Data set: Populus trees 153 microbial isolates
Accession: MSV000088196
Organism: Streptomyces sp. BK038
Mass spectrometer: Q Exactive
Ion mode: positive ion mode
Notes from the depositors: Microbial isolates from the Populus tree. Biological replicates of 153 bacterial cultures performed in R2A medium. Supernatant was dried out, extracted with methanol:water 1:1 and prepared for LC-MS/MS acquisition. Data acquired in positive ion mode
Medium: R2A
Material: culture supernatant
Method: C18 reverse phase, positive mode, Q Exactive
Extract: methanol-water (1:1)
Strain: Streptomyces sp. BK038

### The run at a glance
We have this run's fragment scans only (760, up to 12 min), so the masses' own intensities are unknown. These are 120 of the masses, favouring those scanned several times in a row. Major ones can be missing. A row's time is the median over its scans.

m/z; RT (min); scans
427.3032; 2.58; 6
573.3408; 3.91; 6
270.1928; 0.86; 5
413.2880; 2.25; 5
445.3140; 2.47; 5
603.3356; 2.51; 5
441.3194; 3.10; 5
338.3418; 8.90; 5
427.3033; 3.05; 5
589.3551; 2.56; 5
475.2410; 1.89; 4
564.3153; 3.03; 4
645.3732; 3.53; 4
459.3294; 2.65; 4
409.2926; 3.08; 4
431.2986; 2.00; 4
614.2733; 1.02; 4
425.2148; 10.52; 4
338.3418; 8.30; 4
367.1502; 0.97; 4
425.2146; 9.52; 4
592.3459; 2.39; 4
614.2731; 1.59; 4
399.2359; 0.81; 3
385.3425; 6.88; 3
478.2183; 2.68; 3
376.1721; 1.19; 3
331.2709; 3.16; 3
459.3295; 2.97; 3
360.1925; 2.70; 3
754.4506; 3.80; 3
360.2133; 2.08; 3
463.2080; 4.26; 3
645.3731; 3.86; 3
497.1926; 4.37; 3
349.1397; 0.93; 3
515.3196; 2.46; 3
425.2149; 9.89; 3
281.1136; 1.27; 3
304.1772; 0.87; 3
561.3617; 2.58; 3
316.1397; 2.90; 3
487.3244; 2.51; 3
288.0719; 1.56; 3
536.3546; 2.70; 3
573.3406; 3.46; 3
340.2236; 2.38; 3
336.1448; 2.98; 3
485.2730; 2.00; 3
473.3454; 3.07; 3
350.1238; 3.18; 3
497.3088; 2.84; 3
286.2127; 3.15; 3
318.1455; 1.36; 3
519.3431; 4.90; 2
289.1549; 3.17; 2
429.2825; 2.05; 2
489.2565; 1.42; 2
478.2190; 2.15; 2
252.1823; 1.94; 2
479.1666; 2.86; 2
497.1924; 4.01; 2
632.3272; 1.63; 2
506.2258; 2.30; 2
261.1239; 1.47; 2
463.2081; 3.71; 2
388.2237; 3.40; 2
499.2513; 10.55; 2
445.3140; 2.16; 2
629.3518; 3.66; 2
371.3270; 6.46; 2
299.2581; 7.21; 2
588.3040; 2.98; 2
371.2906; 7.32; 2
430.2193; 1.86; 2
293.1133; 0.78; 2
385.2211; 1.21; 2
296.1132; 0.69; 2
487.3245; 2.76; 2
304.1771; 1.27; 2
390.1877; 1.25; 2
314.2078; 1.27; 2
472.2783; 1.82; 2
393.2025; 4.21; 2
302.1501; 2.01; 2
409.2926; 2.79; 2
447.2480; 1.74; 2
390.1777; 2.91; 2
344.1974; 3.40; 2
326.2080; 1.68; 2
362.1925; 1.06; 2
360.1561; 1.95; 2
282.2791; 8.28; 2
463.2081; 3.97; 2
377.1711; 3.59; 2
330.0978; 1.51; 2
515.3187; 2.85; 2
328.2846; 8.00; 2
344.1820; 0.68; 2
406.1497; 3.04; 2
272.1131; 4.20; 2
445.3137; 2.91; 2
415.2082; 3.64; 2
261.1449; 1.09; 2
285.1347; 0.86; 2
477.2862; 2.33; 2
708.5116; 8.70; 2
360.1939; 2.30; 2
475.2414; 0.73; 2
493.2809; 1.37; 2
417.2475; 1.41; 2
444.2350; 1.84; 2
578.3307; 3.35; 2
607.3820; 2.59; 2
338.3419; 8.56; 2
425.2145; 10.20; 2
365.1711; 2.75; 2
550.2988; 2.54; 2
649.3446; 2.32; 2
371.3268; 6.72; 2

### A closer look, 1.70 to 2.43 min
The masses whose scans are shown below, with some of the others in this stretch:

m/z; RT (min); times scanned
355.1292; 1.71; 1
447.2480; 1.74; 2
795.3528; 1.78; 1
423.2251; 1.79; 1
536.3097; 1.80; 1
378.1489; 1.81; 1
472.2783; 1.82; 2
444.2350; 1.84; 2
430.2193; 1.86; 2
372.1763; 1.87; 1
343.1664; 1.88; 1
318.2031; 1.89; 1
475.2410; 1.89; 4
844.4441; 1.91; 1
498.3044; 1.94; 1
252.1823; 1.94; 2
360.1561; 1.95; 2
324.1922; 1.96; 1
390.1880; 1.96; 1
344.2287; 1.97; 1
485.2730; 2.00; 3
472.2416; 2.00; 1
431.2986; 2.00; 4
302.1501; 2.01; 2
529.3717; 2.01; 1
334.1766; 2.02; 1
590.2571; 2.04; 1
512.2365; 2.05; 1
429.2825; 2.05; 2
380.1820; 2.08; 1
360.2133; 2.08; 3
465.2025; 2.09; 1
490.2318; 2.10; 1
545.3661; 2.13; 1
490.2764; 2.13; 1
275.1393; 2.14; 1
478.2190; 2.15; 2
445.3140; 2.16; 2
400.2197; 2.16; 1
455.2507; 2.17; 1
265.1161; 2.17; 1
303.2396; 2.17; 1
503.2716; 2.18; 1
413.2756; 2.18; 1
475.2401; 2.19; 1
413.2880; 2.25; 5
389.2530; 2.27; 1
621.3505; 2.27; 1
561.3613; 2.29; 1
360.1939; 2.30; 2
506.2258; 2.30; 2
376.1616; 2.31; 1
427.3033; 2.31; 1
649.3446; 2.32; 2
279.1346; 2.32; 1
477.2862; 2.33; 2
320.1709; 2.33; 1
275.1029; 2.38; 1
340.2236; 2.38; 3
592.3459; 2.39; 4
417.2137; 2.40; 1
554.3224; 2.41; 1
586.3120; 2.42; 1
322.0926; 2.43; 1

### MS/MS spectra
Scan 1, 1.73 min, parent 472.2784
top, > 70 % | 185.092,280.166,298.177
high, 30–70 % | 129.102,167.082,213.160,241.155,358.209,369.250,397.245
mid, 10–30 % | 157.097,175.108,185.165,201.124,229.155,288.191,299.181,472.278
C21H38N5O7+; most likely C21H37N5O7 as [M+H]+. No structure assigned. Estimated probability 0.95.
Peak assignments:
m/z 157.097 C7H13N2O2+
m/z 167.082 C8H11N2O2+
m/z 175.108 C7H15N2O3+
m/z 185.092 C8H13N2O3+
m/z 185.165 C10H21N2O+
m/z 201.124 C9H17N2O3+
m/z 213.160 C11H21N2O2+
m/z 229.155 C11H21N2O3+
m/z 241.155 C12H21N2O3+
m/z 280.166 C14H22N3O3+
m/z 288.191 C13H26N3O4+
m/z 298.177 C14H24N3O4+
m/z 358.209 C15H28N5O5+
m/z 369.250 C18H33N4O4+
m/z 397.245 C19H33N4O5+
m/z 472.278 precursor

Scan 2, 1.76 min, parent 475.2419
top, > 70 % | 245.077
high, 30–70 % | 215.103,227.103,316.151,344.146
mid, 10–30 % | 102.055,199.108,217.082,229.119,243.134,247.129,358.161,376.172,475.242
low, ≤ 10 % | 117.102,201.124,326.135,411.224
C20H35N4O9+; most likely C20H34N4O9 as [M+H]+. No structure assigned. Estimated probability 0.98. Class: Polypeptides.
Peak assignments:
m/z 102.055 C4H8NO2+
m/z 117.102 C5H13N2O+
m/z 199.108 C9H15N2O3+
m/z 201.124 C9H17N2O3+
m/z 215.103 C9H15N2O4+
m/z 217.082 C8H13N2O5+
m/z 227.103 C10H15N2O4+
m/z 229.119 C10H17N2O4+
m/z 243.134 C11H19N2O4+
m/z 245.077 C9H13N2O6+
m/z 247.129 C10H19N2O5+
m/z 316.151 C13H22N3O6+
m/z 326.135 C14H20N3O6+
m/z 344.146 C14H22N3O7+
m/z 358.161 C15H24N3O7+
m/z 376.172 C15H26N3O8+
m/z 411.224 C19H31N4O6+
m/z 475.242 precursor

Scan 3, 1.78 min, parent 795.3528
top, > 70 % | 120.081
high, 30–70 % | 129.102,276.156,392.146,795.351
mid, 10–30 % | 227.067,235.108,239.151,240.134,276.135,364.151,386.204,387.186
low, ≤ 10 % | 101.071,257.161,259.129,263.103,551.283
C34H51N8O14+; most likely C34H50N8O14 as [M+H]+. No structure assigned. Estimated probability 0.98.
Peak assignments:
m/z 101.071 C4H9N2O+
m/z 120.081 C8H10N+
m/z 227.067 C9H11N2O5+
m/z 235.108 C12H15N2O3+
m/z 239.151 C11H19N4O2+
m/z 240.134 C11H18N3O3+
m/z 257.161 C11H21N4O3+
m/z 259.129 C11H19N2O5+
m/z 276.135 C14H18N3O3+
m/z 276.156 C11H22N3O5+
m/z 795.351 precursor

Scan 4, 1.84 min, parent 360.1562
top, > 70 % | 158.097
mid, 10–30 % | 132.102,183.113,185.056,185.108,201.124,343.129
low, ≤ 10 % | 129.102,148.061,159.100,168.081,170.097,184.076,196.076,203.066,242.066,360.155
C18H22N3O5+; most likely C18H21N3O5 as [M+H]+. No structure assigned. Estimated probability 0.98.
Ranked candidates for C18H21N3O5 [M+H]+:
14% CC1NC(C(=O)NC(CCC(=O)O)C(=O)O)Cc2c1[nH]c1ccccc21 (in silico)
86% something else
Peak assignments:
m/z 132.102 C6H14NO2+
m/z 148.061 C5H10NO4+
m/z 158.097 C11H12N+
m/z 168.081 C12H10N+
m/z 170.097 C12H12N+
m/z 183.113 C9H15N2O2+
m/z 184.076 C12H10NO+
m/z 185.056 C7H9N2O4+
m/z 185.108 C12H13N2+
m/z 196.076 C13H10NO+
m/z 201.124 C9H17N2O3+
m/z 203.066 C7H11N2O5+
m/z 343.129 C18H19N2O5+
m/z 360.155 precursor

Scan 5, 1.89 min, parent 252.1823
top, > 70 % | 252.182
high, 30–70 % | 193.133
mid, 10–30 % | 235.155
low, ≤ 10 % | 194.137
C12H22N5O+; most likely C12H21N5O as [M+H]+. No structure assigned. Estimated probability 0.98.
Ranked candidates for C12H21N5O [M+H]+:
21% Arglecin, CC(C)Cc1ncc(CCCNC(=N)N)[nH]c1=O
8% CC(C)C1C(=O)C(CCCNC(=N)N)=NC=C1N
3% C=C1NC(CCCN=C(N)N)C(=O)N2CCCC12 (in silico)
68% something else
Peak assignments:
m/z 193.133 C11H17N2O+
m/z 235.155 C12H19N4O+
m/z 252.182 precursor

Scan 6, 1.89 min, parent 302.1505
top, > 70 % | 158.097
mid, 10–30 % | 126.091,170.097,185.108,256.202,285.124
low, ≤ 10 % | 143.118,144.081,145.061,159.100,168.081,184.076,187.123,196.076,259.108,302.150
C16H20N3O3+; most likely C16H19N3O3 as [M+H]+. No structure assigned. Estimated probability 0.97.
Ranked candidates for C16H19N3O3 [M+H]+:
16% CC(NC(=O)C1Cc2c([nH]c3ccccc23)C(C)N1)C(=O)O (in silico)
84% something else
Peak assignments:
m/z 126.091 C7H12NO+
m/z 143.118 C7H15N2O+
m/z 144.081 C10H10N+
m/z 145.061 C5H9N2O3+
m/z 158.097 C11H12N+
m/z 168.081 C12H10N+
m/z 170.097 C12H12N+
m/z 184.076 C12H10NO+
m/z 185.108 C12H13N2+
m/z 187.123 C12H15N2+
m/z 196.076 C13H10NO+
m/z 259.108 C14H15N2O3+
m/z 285.124 C16H17N2O3+
m/z 302.150 precursor

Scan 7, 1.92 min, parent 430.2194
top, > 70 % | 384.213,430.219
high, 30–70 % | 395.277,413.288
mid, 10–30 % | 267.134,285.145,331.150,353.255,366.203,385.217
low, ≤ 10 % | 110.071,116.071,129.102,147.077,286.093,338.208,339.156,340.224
C19H32N3O8+; most likely C19H31N3O8 as [M+H]+. No structure assigned. Estimated probability 0.93. Class: Carboxylic acids and derivatives.
Peak assignments:
m/z 110.071 C5H8N3+
m/z 116.071 C5H10NO2+
m/z 147.077 C5H11N2O3+
m/z 267.134 C13H19N2O4+
m/z 285.145 C13H21N2O5+
m/z 286.093 C12H16NO7+
m/z 331.150 C14H23N2O7+
m/z 338.208 C17H28N3O4+
m/z 339.156 C16H23N2O6+
m/z 340.224 C17H30N3O4+
m/z 366.203 C18H28N3O5+
m/z 384.213 C18H30N3O6+
m/z 430.219 precursor

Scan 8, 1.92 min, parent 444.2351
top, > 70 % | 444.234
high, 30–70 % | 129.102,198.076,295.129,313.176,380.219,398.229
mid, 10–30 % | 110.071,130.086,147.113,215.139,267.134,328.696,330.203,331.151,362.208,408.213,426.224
C20H34N3O8+; most likely C20H33N3O8 as [M+H]+. No structure assigned. Estimated probability 0.92. Class: Carboxylic acids and derivatives.
Peak assignments:
m/z 110.071 C5H8N3+
m/z 130.086 C6H12NO2+
m/z 147.113 C6H15N2O2+
m/z 198.076 C9H12NO4+
m/z 215.139 C10H19N2O3+
m/z 267.134 C13H19N2O4+
m/z 295.129 C14H19N2O5+
m/z 313.176 C15H25N2O5+
m/z 330.203 C15H28N3O5+
m/z 331.151 C14H23N2O7+
m/z 362.208 C19H28N3O4+
m/z 380.219 C19H30N3O5+
m/z 398.229 C19H32N3O6+
m/z 408.213 C20H30N3O6+
m/z 426.224 C20H32N3O7+
m/z 444.234 precursor

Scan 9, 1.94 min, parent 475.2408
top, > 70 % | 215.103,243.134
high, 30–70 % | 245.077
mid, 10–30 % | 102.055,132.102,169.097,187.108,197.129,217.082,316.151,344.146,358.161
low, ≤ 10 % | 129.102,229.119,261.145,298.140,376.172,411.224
C20H35N4O9+; most likely C20H34N4O9 as [M+H]+. No structure assigned. Estimated probability 0.97. Class: Polypeptides.
Peak assignments:
m/z 102.055 C4H8NO2+
m/z 132.102 C6H14NO2+
m/z 169.097 C8H13N2O2+
m/z 187.108 C8H15N2O3+
m/z 197.129 C10H17N2O2+
m/z 215.103 C9H15N2O4+
m/z 217.082 C8H13N2O5+
m/z 229.119 C10H17N2O4+
m/z 243.134 C11H19N2O4+
m/z 245.077 C9H13N2O6+
m/z 261.145 C11H21N2O5+
m/z 298.140 C13H20N3O5+
m/z 316.151 C13H22N3O6+
m/z 344.146 C14H22N3O7+
m/z 358.161 C15H24N3O7+
m/z 376.172 C15H26N3O8+
m/z 411.224 C19H31N4O6+

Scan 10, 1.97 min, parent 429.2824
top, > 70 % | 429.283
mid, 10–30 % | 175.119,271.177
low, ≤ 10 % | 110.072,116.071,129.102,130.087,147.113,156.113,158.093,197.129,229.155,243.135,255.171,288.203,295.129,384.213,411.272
C19H37N6O5+; most likely C19H36N6O5 as [M+H]+. No structure assigned. Estimated probability 0.96.
Peak assignments:
m/z 110.072 C5H8N3+
m/z 116.071 C5H10NO2+
m/z 130.087 C6H12NO2+
m/z 147.113 C6H15N2O2+
m/z 156.113 C7H14N3O+
m/z 158.093 C6H12N3O2+
m/z 175.119 C6H15N4O2+
m/z 197.129 C10H17N2O2+
m/z 229.155 C11H21N2O3+
m/z 243.135 C11H19N2O4+
m/z 255.171 C13H23N2O3+
m/z 271.177 C12H23N4O3+
m/z 288.203 C12H26N5O3+
m/z 411.272 C19H35N6O4+
m/z 429.283 precursor

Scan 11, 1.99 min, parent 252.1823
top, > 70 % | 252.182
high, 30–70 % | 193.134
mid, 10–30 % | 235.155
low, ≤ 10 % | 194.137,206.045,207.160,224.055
C12H22N5O+; most likely C12H21N5O as [M+H]+. No structure assigned. Estimated probability 0.98.
Ranked candidates for C12H21N5O [M+H]+:
21% Arglecin, CC(C)Cc1ncc(CCCNC(=N)N)[nH]c1=O
8% CC(C)C1C(=O)C(CCCNC(=N)N)=NC=C1N
3% C=C1NC(CCCN=C(N)N)C(=O)N2CCCC12 (in silico)
68% something else
Peak assignments:
m/z 193.134 C11H17N2O+
m/z 207.160 C11H19N4+
m/z 235.155 C12H19N4O+
m/z 252.182 precursor

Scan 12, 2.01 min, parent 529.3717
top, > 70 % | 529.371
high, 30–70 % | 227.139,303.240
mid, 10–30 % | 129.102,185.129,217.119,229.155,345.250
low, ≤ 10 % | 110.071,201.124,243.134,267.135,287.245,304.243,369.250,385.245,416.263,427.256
C25H49N6O6+; most likely C25H48N6O6 as [M+H]+. No structure assigned. Estimated probability 0.94.
Ranked candidates for C25H48N6O6 [M+H]+:
5% CC(=O)NCCCCCNC(=O)CCC(=O)NCCCCCNC(=O)CCC(=O)N(O)CCCCCN (in silico)
4% CC(=O)NCCCCCNC(=O)CCC(=O)N(O)CCCCCNC(=O)CCC(=O)NCCCCCN (in silico)
3% CC(=O)NCCCCCNC(=O)CCC(=O)NCCCCCNC(=O)CCC(=O)NCCCCCNO
88% something else
Peak assignments:
m/z 110.071 C5H8N3+
m/z 185.129 C9H17N2O2+
m/z 201.124 C9H17N2O3+
m/z 217.119 C9H17N2O4+
m/z 227.139 C11H19N2O3+
m/z 229.155 C11H21N2O3+
m/z 243.134 C11H19N2O4+
m/z 287.245 C14H31N4O2+
m/z 303.240 C14H31N4O3+
m/z 345.250 C16H33N4O4+
m/z 369.250 C18H33N4O4+
m/z 385.245 C18H33N4O5+
m/z 416.263 C19H36N4O6+•
m/z 427.256 C20H35N4O6+
m/z 529.371 precursor

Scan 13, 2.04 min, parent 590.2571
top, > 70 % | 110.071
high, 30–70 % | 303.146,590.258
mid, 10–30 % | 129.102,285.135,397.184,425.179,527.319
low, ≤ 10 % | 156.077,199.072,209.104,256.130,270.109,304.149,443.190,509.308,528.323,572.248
C26H36N7O9+; most likely C26H35N7O9 as [M+H]+. No structure assigned. Estimated probability 0.97. Class: Polypeptides.
Ranked candidates for C26H35N7O9 [M+H]+:
21% CC(NC(=O)C(CO)NC(=O)C(N)CCC(=O)O)C(=O)NC(Cc1cnc[nH]1)C(=O)NC(Cc1ccccc1)C(=O)O (in silico)
79% something else
Peak assignments:
m/z 110.071 C5H8N3+
m/z 156.077 C6H10N3O2+
m/z 199.072 C8H11N2O4+
m/z 209.104 C9H13N4O2+
m/z 397.184 C16H25N6O6+
m/z 425.179 C17H25N6O7+
m/z 443.190 C17H27N6O8+
m/z 572.248 C26H34N7O8+
m/z 590.258 precursor

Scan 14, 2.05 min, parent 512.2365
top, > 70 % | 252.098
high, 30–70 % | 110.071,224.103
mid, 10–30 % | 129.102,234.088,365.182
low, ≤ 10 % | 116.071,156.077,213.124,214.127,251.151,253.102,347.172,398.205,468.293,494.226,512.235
C22H34N5O9+; most likely C22H33N5O9 as [M+H]+. No structure assigned. Estimated probability 0.96. Class: Polypeptides.
Peak assignments:
m/z 110.071 C5H8N3+
m/z 116.071 C5H10NO2+
m/z 156.077 C6H10N3O2+
m/z 213.124 C10H17N2O3+
m/z 224.103 C10H14N3O3+
m/z 234.088 C11H12N3O3+
m/z 251.151 C12H19N4O2+
m/z 252.098 C11H14N3O4+
m/z 494.226 C22H32N5O8+
m/z 512.235 precursor

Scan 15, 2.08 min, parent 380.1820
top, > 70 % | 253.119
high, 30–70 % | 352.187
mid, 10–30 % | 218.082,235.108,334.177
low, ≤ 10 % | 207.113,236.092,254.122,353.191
C18H26N3O6+; most likely C18H25N3O6 as [M+H]+. No structure assigned. Estimated probability 0.99.
Peak assignments:
m/z 207.113 C11H15N2O2+
m/z 218.082 C12H12NO3+
m/z 235.108 C12H15N2O3+
m/z 236.092 C12H14NO4+
m/z 253.119 C12H17N2O4+
m/z 334.177 C17H24N3O4+
m/z 352.187 C17H26N3O5+

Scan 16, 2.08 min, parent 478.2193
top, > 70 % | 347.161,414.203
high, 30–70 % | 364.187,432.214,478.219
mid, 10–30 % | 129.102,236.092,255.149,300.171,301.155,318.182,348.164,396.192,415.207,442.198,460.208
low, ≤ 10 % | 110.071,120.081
C23H32N3O8+; most likely C23H31N3O8 as [M+H]+. No structure assigned. Estimated probability 0.94.
Ranked candidates for C23H31N3O8 [M+H]+:
13% O=C(O)CCCC(=O)NCCCCC(NC1CCc2ccccc2N(CC(=O)O)C1=O)C(=O)O (in silico)
87% something else
Peak assignments:
m/z 110.071 C5H8N3+
m/z 120.081 C8H10N+
m/z 236.092 C12H14NO4+
m/z 255.149 C16H19N2O+
m/z 300.171 C17H22N3O2+
m/z 301.155 C17H21N2O3+
m/z 318.182 C17H24N3O3+
m/z 347.161 C18H23N2O5+
m/z 364.187 C18H26N3O5+
m/z 396.192 C22H26N3O4+
m/z 414.203 C22H28N3O5+
m/z 432.214 C22H30N3O6+
m/z 442.198 C23H28N3O6+
m/z 460.208 C23H30N3O7+
m/z 478.219 precursor

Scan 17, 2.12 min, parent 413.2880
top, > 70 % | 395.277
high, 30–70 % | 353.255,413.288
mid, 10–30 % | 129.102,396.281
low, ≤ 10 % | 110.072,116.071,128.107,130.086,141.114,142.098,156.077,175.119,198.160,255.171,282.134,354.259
Formula C19H36N6O4, ion [M+H]+. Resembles Leupeptin analogue LVR (or VLR) (CC(=O)NC(CC(C)C)C(=O)NC(C(=O)NC(C=O)CCCN=C(N)N)C(C)C) but not peak for peak; possibly an isomer. Belongs to Organic acids and derivatives > Carboxylic acids and derivatives.
Peak assignments:
m/z 142.098 C6H12N3O+
m/z 198.160 C10H20N3O+
m/z 255.171 C13H23N2O3+
m/z 353.255 C18H33N4O3+
m/z 395.277 C19H35N6O3+
m/z 413.288 precursor

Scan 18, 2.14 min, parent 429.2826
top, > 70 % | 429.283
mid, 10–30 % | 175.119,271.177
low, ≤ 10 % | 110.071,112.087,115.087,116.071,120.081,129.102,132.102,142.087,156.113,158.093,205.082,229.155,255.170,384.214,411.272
C19H37N6O5+; most likely C19H36N6O5 as [M+H]+. No structure assigned. Estimated probability 0.98.
Peak assignments:
m/z 110.071 C5H8N3+
m/z 112.087 C5H10N3+
m/z 115.087 C5H11N2O+
m/z 116.071 C5H10NO2+
m/z 120.081 C8H10N+
m/z 132.102 C6H14NO2+
m/z 142.087 C7H12NO2+
m/z 156.113 C7H14N3O+
m/z 158.093 C6H12N3O2+
m/z 175.119 C6H15N4O2+
m/z 205.082 C7H13N2O5+
m/z 229.155 C11H21N2O3+
m/z 255.170 C13H23N2O3+
m/z 271.177 C12H23N4O3+
m/z 411.272 C19H35N6O4+
m/z 429.283 precursor

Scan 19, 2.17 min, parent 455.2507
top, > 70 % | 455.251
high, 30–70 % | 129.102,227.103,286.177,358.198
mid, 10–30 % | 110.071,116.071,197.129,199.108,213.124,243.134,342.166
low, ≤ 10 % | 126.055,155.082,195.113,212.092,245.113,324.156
C21H35N4O7+; most likely C21H34N4O7 as [M+H]+. No structure assigned. Estimated probability 0.96. Class: Polypeptides.
Peak assignments:
m/z 110.071 C5H8N3+
m/z 116.071 C5H10NO2+
m/z 126.055 C6H8NO2+
m/z 155.082 C7H11N2O2+
m/z 195.113 C10H15N2O2+
m/z 197.129 C10H17N2O2+
m/z 199.108 C9H15N2O3+
m/z 212.092 C10H14NO4+
m/z 213.124 C10H17N2O3+
m/z 227.103 C10H15N2O4+
m/z 243.134 C11H19N2O4+
m/z 245.113 C10H17N2O5+
m/z 286.177 C13H24N3O4+
m/z 324.156 C15H22N3O5+
m/z 342.166 C15H24N3O6+
m/z 358.198 C16H28N3O6+
m/z 455.251 precursor

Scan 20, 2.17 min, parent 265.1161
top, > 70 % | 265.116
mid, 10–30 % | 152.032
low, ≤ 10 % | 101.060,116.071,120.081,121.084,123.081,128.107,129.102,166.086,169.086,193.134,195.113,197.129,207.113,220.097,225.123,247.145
C11H18N2NaO4+; most likely C11H18N2O4 as [M+Na]+. No structure assigned. Estimated probability 0.95.
Peak assignments:
m/z 101.060 C5H9O2+
m/z 116.071 C5H10NO2+
m/z 120.081 C8H10N+
m/z 123.081 C8H11O+
m/z 128.107 C7H14NO+
m/z 152.032 C5H7NNaO3+
m/z 166.086 C9H12NO2+
m/z 169.086 C9H13O3+
m/z 195.113 C10H15N2O2+
m/z 197.129 C10H17N2O2+
m/z 207.113 C11H15N2O2+
m/z 225.123 C11H17N2O3+
m/z 265.116 precursor

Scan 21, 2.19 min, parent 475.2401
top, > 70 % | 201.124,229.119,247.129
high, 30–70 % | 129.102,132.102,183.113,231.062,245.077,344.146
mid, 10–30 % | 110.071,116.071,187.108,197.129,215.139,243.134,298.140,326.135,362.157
C20H35N4O9+; most likely C20H34N4O9 as [M+H]+. No structure assigned. Estimated probability 0.98.
Peak assignments:
m/z 110.071 C5H8N3+
m/z 116.071 C5H10NO2+
m/z 132.102 C6H14NO2+
m/z 183.113 C9H15N2O2+
m/z 187.108 C8H15N2O3+
m/z 197.129 C10H17N2O2+
m/z 201.124 C9H17N2O3+
m/z 215.139 C10H19N2O3+
m/z 229.119 C10H17N2O4+
m/z 231.062 C8H11N2O6+
m/z 243.134 C11H19N2O4+
m/z 245.077 C9H13N2O6+
m/z 247.129 C10H19N2O5+
m/z 298.140 C13H20N3O5+
m/z 326.135 C14H20N3O6+
m/z 344.146 C14H22N3O7+
m/z 362.157 C14H24N3O8+

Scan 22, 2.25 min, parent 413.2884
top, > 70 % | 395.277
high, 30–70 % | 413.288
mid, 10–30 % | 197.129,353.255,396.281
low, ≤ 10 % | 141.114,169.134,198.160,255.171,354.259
Formula C19H36N6O4, ion [M+H]+. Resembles Leupeptin analogue LVR (or VLR) (CC(=O)NC(CC(C)C)C(=O)NC(C(=O)NC(C=O)CCCN=C(N)N)C(C)C) but not peak for peak; possibly an isomer. Compound class: Organic acids and derivatives / Carboxylic acids and derivatives.
Peak assignments:
m/z 198.160 C10H20N3O+
m/z 255.171 C13H23N2O3+
m/z 353.255 C18H33N4O3+
m/z 395.277 C19H35N6O3+
m/z 413.288 precursor

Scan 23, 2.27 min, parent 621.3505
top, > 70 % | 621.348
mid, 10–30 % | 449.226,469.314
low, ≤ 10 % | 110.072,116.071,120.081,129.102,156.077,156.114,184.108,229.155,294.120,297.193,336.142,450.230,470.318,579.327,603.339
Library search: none. No formula scored well. By mass alone: 156.114 C7H14N3O+, 120.081 C8H10N+, 116.071 C5H10NO2+, 110.072 C5H8N3+.

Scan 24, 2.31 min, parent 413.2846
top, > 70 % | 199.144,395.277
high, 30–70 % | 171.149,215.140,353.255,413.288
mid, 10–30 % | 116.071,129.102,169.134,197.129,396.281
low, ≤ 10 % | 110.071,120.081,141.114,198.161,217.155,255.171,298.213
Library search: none. Formula candidates: C18H41N2O8+ 0.63. The first would be C18H40N2O8 as [M+H]+. Under C18H41N2O8+: assigned ions: 395.277 C18H39N2O7+, 353.255 C17H37O7+, 217.155 C10H21N2O3+, 215.140 C10H19N2O3+, 199.144 C10H19N2O2+, 197.129 C10H17N2O2+, 171.149 C9H19N2O+, 169.134 C9H17N2O+, 120.081 C8H10N+, 116.071 C5H10NO2+.

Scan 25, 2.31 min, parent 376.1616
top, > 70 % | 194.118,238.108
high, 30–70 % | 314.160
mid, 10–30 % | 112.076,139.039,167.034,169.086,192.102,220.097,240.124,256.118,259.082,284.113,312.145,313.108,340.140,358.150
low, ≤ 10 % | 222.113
C16H26NO9+; most likely C16H25NO9 as [M+H]+. No structure assigned. Estimated probability 0.99. Class: Carboxylic acids and derivatives.
Peak assignments:
m/z 112.076 C6H10NO+
m/z 139.039 C7H7O3+
m/z 167.034 C8H7O4+
m/z 169.086 C9H13O3+
m/z 192.102 C11H14NO2+
m/z 194.118 C11H16NO2+
m/z 222.113 C12H16NO3+
m/z 238.108 C12H16NO4+
m/z 240.124 C12H18NO4+
m/z 256.118 C12H18NO5+
m/z 259.082 C11H15O7+
m/z 284.113 C13H18NO6+
m/z 312.145 C15H22NO6+
m/z 314.160 C15H24NO6+
m/z 340.140 C16H22NO7+
m/z 358.150 C16H24NO8+

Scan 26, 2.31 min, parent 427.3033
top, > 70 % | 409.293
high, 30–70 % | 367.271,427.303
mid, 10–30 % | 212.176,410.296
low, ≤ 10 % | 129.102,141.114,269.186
Formula C20H38N6O4, ion [M+H]+. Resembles leupeptin (CC(=O)NC(CC(C)C)C(=O)NC(CC(C)C)C(=O)NC(C=O)CCCN=C(N)N) but not peak for peak; possibly an isomer. Belongs to Carboxylic acids and derivatives.
Peak assignments:
m/z 141.114 C6H13N4+
m/z 212.176 C11H22N3O+
m/z 269.186 C14H25N2O3+
m/z 367.271 C19H35N4O3+
m/z 409.293 C20H37N6O3+
m/z 427.303 precursor

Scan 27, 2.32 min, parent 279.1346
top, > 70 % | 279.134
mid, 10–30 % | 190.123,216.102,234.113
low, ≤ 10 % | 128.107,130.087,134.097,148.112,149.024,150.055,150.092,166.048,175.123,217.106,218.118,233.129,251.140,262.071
C14H19N2O4+; most likely C14H18N2O4 as [M+H]+. No structure assigned. Estimated probability 0.83.
Peak assignments:
m/z 128.107 C7H14NO+
m/z 130.087 C6H12NO2+
m/z 134.097 C9H12N+
m/z 148.112 C10H14N+
m/z 149.024 C8H5O3+
m/z 150.055 C8H8NO2+
m/z 150.092 C9H12NO+
m/z 175.123 C11H15N2+
m/z 190.123 C12H16NO+
m/z 216.102 C13H14NO2+
m/z 218.118 C13H16NO2+
m/z 233.129 C13H17N2O2+
m/z 234.113 C13H16NO3+
m/z 251.140 C13H19N2O3+
m/z 279.134 precursor

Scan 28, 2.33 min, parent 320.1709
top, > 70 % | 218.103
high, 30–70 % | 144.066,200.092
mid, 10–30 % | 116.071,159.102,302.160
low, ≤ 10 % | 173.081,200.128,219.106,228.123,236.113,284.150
C14H26NO7+; most likely C14H25NO7 as [M+H]+. No structure assigned. Estimated probability 0.89. Class: Carboxylic acids and derivatives.
Peak assignments:
m/z 116.071 C5H10NO2+
m/z 144.066 C6H10NO3+
m/z 159.102 C8H15O3+
m/z 173.081 C8H13O4+
m/z 200.092 C9H14NO4+
m/z 200.128 C10H18NO3+
m/z 218.103 C9H16NO5+
m/z 228.123 C11H18NO4+
m/z 236.113 C9H18NO6+
m/z 284.150 C14H22NO5+
m/z 302.160 C14H24NO6+

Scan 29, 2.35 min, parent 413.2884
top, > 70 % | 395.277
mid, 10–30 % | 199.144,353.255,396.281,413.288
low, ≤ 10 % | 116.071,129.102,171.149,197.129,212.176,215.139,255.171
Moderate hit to Leupeptin analogue LVR (or VLR), CC(=O)NC(CC(C)C)C(=O)NC(C(=O)NC(C=O)CCCN=C(N)N)C(C)C; C19H36N6O4 as [M+H]+. The formula is firmer than the structure. Belongs to Organic acids and derivatives > Carboxylic acids and derivatives.
Peak assignments:
m/z 255.171 C13H23N2O3+
m/z 353.255 C18H33N4O3+
m/z 395.277 C19H35N6O3+
m/z 413.288 precursor

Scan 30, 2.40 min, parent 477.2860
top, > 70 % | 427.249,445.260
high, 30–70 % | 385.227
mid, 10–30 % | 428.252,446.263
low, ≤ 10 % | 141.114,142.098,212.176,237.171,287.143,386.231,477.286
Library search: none. Formula candidates: C28H37N4O3+ 0.24. Neutral losses: CH4O to 445.260.

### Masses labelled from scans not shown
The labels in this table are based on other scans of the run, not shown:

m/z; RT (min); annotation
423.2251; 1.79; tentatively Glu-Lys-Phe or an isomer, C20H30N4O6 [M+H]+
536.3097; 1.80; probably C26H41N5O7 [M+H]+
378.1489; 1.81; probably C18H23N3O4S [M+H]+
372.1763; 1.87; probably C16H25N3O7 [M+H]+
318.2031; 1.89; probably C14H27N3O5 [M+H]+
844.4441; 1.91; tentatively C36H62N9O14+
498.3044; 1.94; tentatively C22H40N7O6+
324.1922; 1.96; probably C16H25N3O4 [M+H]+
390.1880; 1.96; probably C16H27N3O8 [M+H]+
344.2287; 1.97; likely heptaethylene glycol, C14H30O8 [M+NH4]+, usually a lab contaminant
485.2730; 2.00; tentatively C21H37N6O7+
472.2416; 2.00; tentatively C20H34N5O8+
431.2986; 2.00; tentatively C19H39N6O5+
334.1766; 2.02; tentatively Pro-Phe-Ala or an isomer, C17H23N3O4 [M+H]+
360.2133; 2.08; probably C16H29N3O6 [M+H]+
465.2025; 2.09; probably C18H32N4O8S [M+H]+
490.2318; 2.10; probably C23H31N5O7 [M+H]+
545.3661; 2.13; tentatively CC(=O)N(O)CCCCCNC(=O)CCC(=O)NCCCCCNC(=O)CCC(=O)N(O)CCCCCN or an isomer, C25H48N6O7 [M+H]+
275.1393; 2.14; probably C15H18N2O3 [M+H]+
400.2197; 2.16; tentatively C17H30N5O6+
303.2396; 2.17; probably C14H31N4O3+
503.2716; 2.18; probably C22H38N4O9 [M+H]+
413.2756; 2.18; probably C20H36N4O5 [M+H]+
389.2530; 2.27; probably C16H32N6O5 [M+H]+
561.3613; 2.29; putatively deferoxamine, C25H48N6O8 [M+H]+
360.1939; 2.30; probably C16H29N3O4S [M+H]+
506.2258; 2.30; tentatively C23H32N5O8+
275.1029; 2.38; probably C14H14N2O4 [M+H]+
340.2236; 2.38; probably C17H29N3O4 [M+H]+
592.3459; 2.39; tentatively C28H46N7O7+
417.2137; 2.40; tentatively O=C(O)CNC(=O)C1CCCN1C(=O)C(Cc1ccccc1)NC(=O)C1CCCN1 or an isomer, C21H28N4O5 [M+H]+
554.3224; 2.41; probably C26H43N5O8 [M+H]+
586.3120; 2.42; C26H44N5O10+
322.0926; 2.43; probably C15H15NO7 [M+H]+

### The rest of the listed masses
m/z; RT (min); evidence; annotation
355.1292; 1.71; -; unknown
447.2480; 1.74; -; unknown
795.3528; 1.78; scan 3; probably C34H50N8O14 [M+H]+
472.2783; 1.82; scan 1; probably C21H37N5O7 [M+H]+
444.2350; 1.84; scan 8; probably C20H33N3O8 [M+H]+
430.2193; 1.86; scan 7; probably C19H31N3O8 [M+H]+
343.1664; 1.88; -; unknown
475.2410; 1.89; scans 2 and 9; probably C20H34N4O9 [M+H]+
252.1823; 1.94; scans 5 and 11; probably C12H21N5O [M+H]+
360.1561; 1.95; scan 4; probably C18H21N3O5 [M+H]+
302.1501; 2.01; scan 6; probably C16H19N3O3 [M+H]+
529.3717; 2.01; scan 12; probably C25H48N6O6 [M+H]+
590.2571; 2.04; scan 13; probably C26H35N7O9 [M+H]+
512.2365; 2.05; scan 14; probably C22H33N5O9 [M+H]+
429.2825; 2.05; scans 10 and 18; probably C19H36N6O5 [M+H]+
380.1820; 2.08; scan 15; probably C18H25N3O6 [M+H]+
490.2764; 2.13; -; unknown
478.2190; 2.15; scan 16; probably C23H31N3O8 [M+H]+
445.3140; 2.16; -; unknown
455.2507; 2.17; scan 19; probably C21H34N4O7 [M+H]+
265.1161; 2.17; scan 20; probably C11H18N2O4 [M+Na]+
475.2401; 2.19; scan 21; probably C20H34N4O9 [M+H]+
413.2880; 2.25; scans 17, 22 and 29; tentatively Leupeptin analogue LVR (or VLR) or an isomer, C19H36N6O4 [M+H]+
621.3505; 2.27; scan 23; unknown
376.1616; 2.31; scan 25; probably C16H25NO9 [M+H]+
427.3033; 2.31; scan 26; tentatively leupeptin or an isomer, C20H38N6O4 [M+H]+
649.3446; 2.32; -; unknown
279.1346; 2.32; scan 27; probably C14H18N2O4 [M+H]+
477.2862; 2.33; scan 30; unknown
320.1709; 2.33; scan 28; probably C14H25NO7 [M+H]+